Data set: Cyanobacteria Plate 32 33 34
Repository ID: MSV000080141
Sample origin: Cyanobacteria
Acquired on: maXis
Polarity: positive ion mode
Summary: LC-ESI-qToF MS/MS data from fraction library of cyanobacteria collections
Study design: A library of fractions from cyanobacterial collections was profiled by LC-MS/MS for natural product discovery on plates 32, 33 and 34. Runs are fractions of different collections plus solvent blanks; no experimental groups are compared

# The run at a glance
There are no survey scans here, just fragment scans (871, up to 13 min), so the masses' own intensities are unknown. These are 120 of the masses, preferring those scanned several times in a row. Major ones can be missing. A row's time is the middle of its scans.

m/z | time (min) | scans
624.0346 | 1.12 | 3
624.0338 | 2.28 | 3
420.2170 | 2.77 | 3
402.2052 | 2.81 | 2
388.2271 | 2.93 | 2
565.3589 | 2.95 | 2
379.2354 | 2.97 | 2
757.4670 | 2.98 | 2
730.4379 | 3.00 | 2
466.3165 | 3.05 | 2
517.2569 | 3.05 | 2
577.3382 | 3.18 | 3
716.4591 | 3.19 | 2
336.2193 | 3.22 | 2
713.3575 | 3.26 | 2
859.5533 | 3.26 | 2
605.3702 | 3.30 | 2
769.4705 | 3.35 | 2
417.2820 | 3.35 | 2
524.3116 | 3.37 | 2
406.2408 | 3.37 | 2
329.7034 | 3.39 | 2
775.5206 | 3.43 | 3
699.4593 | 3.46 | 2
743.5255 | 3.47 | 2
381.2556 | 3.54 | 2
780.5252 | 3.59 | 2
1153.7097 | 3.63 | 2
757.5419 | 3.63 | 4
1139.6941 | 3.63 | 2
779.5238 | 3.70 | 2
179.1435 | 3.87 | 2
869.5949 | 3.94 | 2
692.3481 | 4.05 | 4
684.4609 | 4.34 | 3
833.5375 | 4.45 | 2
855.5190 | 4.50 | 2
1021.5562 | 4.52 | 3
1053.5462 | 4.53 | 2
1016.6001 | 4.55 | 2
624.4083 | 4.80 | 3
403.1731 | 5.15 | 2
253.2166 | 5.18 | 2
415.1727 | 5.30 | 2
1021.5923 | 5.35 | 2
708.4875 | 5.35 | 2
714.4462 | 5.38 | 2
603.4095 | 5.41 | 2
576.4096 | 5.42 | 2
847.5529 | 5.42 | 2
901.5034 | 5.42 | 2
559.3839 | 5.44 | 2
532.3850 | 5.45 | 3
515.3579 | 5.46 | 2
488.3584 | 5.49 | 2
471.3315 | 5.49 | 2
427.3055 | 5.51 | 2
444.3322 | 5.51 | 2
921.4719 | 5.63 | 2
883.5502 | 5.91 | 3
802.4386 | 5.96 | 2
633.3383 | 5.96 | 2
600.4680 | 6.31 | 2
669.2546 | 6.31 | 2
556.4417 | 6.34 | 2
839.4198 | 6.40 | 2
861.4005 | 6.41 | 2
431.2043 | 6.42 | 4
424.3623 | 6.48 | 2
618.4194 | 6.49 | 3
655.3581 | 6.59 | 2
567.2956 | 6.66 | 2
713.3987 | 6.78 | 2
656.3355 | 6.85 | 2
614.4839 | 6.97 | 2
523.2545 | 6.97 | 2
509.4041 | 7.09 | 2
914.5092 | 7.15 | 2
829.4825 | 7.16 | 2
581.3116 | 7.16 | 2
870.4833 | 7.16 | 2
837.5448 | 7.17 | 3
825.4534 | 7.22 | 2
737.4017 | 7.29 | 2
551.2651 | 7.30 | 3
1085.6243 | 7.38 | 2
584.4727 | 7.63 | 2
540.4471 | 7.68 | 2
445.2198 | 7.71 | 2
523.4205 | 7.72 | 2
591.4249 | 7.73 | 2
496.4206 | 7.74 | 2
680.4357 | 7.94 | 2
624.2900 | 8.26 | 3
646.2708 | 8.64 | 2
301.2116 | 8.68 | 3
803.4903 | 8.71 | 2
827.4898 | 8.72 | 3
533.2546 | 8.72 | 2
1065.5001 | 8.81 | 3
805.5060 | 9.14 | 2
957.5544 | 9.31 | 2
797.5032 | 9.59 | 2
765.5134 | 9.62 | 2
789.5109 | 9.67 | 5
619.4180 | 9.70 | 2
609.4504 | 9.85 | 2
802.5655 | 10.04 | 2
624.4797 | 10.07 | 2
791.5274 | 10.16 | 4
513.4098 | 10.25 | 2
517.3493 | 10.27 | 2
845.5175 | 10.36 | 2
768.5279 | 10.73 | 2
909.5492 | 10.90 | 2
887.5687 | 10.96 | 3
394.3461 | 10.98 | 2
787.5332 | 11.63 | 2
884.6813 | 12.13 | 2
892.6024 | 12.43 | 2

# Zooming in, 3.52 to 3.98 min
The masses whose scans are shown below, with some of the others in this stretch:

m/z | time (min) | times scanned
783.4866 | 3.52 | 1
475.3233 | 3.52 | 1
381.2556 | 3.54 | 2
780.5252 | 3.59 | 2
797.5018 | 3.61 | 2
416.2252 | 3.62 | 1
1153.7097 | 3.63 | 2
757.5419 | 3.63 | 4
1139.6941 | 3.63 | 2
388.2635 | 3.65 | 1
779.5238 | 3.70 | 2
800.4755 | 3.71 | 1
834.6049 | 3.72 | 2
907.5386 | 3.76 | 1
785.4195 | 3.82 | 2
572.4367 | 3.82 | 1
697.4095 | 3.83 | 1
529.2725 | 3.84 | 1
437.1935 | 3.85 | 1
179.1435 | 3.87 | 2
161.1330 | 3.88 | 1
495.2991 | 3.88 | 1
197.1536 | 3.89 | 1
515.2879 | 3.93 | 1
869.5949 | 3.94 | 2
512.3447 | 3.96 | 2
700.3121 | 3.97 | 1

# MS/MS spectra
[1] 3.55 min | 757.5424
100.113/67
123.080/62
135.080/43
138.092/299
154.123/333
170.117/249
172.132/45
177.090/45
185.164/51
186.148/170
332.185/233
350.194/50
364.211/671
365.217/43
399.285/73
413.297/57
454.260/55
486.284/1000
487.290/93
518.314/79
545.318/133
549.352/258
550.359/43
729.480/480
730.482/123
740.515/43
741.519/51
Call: By mass alone: 138.092 C8H12NO+, 100.113 C6H14N+. No confident formula. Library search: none.

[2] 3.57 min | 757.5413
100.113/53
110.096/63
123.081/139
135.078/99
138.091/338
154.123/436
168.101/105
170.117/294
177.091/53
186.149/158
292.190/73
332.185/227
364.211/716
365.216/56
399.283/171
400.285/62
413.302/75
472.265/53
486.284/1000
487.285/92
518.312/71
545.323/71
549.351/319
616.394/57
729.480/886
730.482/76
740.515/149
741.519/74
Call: Mass differences fit NH3 to 740.515. By mass alone: 110.096 C7H12N+, 100.113 C6H14N+. No confident formula. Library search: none.

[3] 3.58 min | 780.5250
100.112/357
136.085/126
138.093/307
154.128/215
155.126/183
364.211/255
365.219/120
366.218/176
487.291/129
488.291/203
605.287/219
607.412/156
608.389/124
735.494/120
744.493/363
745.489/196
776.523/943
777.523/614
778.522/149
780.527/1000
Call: Mass differences fit H2O + NH3 to 745.489. By mass alone: 100.112 C6H14N+. No confident formula. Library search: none.

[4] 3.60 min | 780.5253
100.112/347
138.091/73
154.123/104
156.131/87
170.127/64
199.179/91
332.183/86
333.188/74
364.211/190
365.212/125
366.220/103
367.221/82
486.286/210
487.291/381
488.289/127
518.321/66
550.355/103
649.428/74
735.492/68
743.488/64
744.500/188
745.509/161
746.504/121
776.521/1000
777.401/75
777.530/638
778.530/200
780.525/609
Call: Mass differences fit 2 H2O to 744.500. By mass alone: 100.112 C6H14N+. No confident formula. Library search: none.

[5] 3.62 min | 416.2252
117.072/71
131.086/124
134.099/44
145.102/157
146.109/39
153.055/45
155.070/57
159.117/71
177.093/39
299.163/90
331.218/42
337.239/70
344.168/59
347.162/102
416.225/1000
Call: Tentative composition C24H34NO3S+. This scan alone may not settle the call.
Peaks: m/z 416.225 C24H34NO3S+ (precursor) | m/z 344.168 C20H26NO2S+ | m/z 337.239 C23H31NO+• | m/z 299.163 C19H23O3+ | m/z 159.117 C12H15+ | m/z 155.070 C8H11O3+ | m/z 153.055 C8H9O3+ | m/z 146.109 C11H14+• | m/z 145.102 C11H13+ | m/z 134.099 C6H16NS+ | m/z 131.086 C10H11+ | m/z 117.072 C6H13S+

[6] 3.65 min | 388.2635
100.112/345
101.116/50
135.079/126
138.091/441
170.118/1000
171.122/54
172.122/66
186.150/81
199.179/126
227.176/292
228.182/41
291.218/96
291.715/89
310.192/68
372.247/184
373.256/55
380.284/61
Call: By mass alone: 100.112 C6H14N+. Ranked ion formulas (unconfirmed): C19H38N3O3S+, score 0.15. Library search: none.

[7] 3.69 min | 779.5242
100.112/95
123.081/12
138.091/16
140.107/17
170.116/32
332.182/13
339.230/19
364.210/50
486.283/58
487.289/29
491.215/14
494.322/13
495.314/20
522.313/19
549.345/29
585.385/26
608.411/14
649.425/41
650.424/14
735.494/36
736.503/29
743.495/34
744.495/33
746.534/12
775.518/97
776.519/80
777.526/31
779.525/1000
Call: By mass alone: 123.081 C8H11O+, 100.112 C6H14N+. No confident formula. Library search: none.

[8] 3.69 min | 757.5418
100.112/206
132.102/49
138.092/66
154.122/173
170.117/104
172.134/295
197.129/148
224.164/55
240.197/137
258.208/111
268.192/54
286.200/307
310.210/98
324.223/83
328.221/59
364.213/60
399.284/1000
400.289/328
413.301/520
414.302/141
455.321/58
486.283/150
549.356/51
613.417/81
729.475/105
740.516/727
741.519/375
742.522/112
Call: Mass differences fit NH3 to 740.516. By mass alone: 172.134 C9H18NO2+, 138.092 C8H12NO+, 100.112 C6H14N+. No confident formula. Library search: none.

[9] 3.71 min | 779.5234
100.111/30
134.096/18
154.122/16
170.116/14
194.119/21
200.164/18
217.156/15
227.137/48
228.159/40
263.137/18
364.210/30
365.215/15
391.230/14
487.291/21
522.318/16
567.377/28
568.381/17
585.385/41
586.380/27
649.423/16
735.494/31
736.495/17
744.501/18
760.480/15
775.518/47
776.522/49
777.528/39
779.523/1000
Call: By mass alone: 134.096 C9H12N+, 100.111 C6H14N+. No confident formula. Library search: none.

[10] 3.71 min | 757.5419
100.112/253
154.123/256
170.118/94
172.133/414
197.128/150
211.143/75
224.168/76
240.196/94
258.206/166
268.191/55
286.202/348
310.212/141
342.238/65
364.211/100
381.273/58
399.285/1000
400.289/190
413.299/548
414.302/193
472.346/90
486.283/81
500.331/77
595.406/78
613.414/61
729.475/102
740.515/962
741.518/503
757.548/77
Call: Mass differences fit NH3 to 740.515. By mass alone: 100.112 C6H14N+. No confident formula. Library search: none.

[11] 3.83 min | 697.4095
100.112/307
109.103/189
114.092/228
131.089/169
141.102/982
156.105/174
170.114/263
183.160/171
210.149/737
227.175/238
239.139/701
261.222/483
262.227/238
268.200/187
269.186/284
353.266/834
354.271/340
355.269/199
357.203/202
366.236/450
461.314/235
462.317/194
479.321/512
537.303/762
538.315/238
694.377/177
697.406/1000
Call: By mass alone: 114.092 C6H12NO+, 100.112 C6H14N+. No confident formula. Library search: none.

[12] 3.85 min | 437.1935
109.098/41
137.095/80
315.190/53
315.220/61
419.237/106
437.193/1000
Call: Tentative composition C24H30NaO6+. This scan alone may not settle the call.

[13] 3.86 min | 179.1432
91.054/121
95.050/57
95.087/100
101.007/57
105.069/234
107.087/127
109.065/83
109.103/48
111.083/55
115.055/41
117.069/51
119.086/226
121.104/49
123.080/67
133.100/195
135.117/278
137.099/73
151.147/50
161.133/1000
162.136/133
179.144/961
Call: Ion formula C12H19O+; adduct and structure open.
Peaks: m/z 179.144 C12H19O+ (precursor) | m/z 161.133 C12H17+ | m/z 151.147 C11H19+ | m/z 135.117 C10H15+ | m/z 133.100 C10H13+ | m/z 123.080 C8H11O+ | m/z 119.086 C9H11+ | m/z 117.069 C9H9+ | m/z 109.065 C7H9O+ | m/z 105.069 C8H9+ | m/z 95.050 C6H7O+ | m/z 91.054 C7H7+

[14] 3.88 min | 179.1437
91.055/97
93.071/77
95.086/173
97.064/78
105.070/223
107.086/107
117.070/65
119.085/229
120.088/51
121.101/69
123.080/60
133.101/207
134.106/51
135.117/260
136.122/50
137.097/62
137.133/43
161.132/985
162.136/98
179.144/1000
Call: Ion formula C12H19O+; adduct and structure open.
Peaks: m/z 179.144 C12H19O+ (precursor) | m/z 161.132 C12H17+ | m/z 137.133 C10H17+ | m/z 137.097 C9H13O+ | m/z 135.117 C10H15+ | m/z 133.101 C10H13+ | m/z 123.080 C8H11O+ | m/z 121.101 C9H13+ | m/z 119.085 C9H11+ | m/z 117.070 C9H9+ | m/z 107.086 C8H11+ | m/z 105.070 C8H9+ | m/z 97.064 C6H9O+ | m/z 95.086 C7H11+ | m/z 91.055 C7H7+

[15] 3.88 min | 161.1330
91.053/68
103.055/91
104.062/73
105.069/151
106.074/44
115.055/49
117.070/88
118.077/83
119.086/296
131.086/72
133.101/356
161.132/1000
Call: Ion formula C12H17+; adduct and structure open.
Peaks: m/z 161.132 C12H17+ (precursor) | m/z 133.101 C10H13+ | m/z 131.086 C10H11+ | m/z 119.086 C9H11+ | m/z 118.077 C9H10+• | m/z 117.070 C9H9+ | m/z 104.062 C8H8+• | m/z 91.053 C7H7+
Chance of each structure for C12H18O [M+H-H2O]+: 19% 1-ethenyl-2-methyl-5-prop-1-en-2-ylcyclohex-2-en-1-ol, C=CC1(O)CC(C(=C)C)CC=C1C | 81% none of these

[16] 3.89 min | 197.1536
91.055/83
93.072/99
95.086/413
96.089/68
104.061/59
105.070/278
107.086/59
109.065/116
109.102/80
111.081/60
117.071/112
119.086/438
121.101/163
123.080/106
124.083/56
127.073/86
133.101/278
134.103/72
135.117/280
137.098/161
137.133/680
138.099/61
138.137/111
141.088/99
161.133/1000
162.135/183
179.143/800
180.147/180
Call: Ion formula C12H21O2+; adduct and structure open.
Peaks: m/z 179.143 C12H19O+ | m/z 161.133 C12H17+ | m/z 137.133 C10H17+ | m/z 135.117 C10H15+ | m/z 133.101 C10H13+ | m/z 123.080 C8H11O+ | m/z 121.101 C9H13+ | m/z 119.086 C9H11+ | m/z 117.071 C9H9+ | m/z 111.081 C7H11O+ | m/z 109.102 C8H13+ | m/z 109.065 C7H9O+ | m/z 107.086 C8H11+ | m/z 105.070 C8H9+ | m/z 95.086 C7H11+ | m/z 91.055 C7H7+

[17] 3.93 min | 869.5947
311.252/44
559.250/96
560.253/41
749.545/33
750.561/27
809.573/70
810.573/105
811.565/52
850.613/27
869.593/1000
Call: Tentative composition C46H86NaO13+. This ion alone may not settle the call.

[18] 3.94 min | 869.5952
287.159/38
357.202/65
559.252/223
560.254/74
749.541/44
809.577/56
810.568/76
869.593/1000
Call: Tentative composition C46H86NaO13+. This ion alone may not settle the call.

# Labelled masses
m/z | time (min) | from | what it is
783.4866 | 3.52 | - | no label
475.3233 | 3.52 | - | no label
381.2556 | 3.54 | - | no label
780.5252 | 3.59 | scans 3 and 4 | no label
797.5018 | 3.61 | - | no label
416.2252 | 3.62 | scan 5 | tentatively C24H34NO3S+
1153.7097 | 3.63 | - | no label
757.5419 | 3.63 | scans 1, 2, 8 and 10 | no label
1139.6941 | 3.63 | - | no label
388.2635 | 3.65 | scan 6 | no label
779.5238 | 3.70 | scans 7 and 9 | no label
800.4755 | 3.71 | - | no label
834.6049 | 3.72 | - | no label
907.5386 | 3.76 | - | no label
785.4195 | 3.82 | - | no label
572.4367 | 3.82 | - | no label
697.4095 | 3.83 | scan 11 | no label
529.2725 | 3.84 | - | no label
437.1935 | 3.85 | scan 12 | tentatively C24H30NaO6+
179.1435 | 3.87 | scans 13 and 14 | C12H19O+
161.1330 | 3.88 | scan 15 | C12H17+
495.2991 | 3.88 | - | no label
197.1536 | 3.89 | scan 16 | C12H21O2+
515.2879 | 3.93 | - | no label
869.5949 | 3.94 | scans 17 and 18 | tentatively C46H86NaO13+
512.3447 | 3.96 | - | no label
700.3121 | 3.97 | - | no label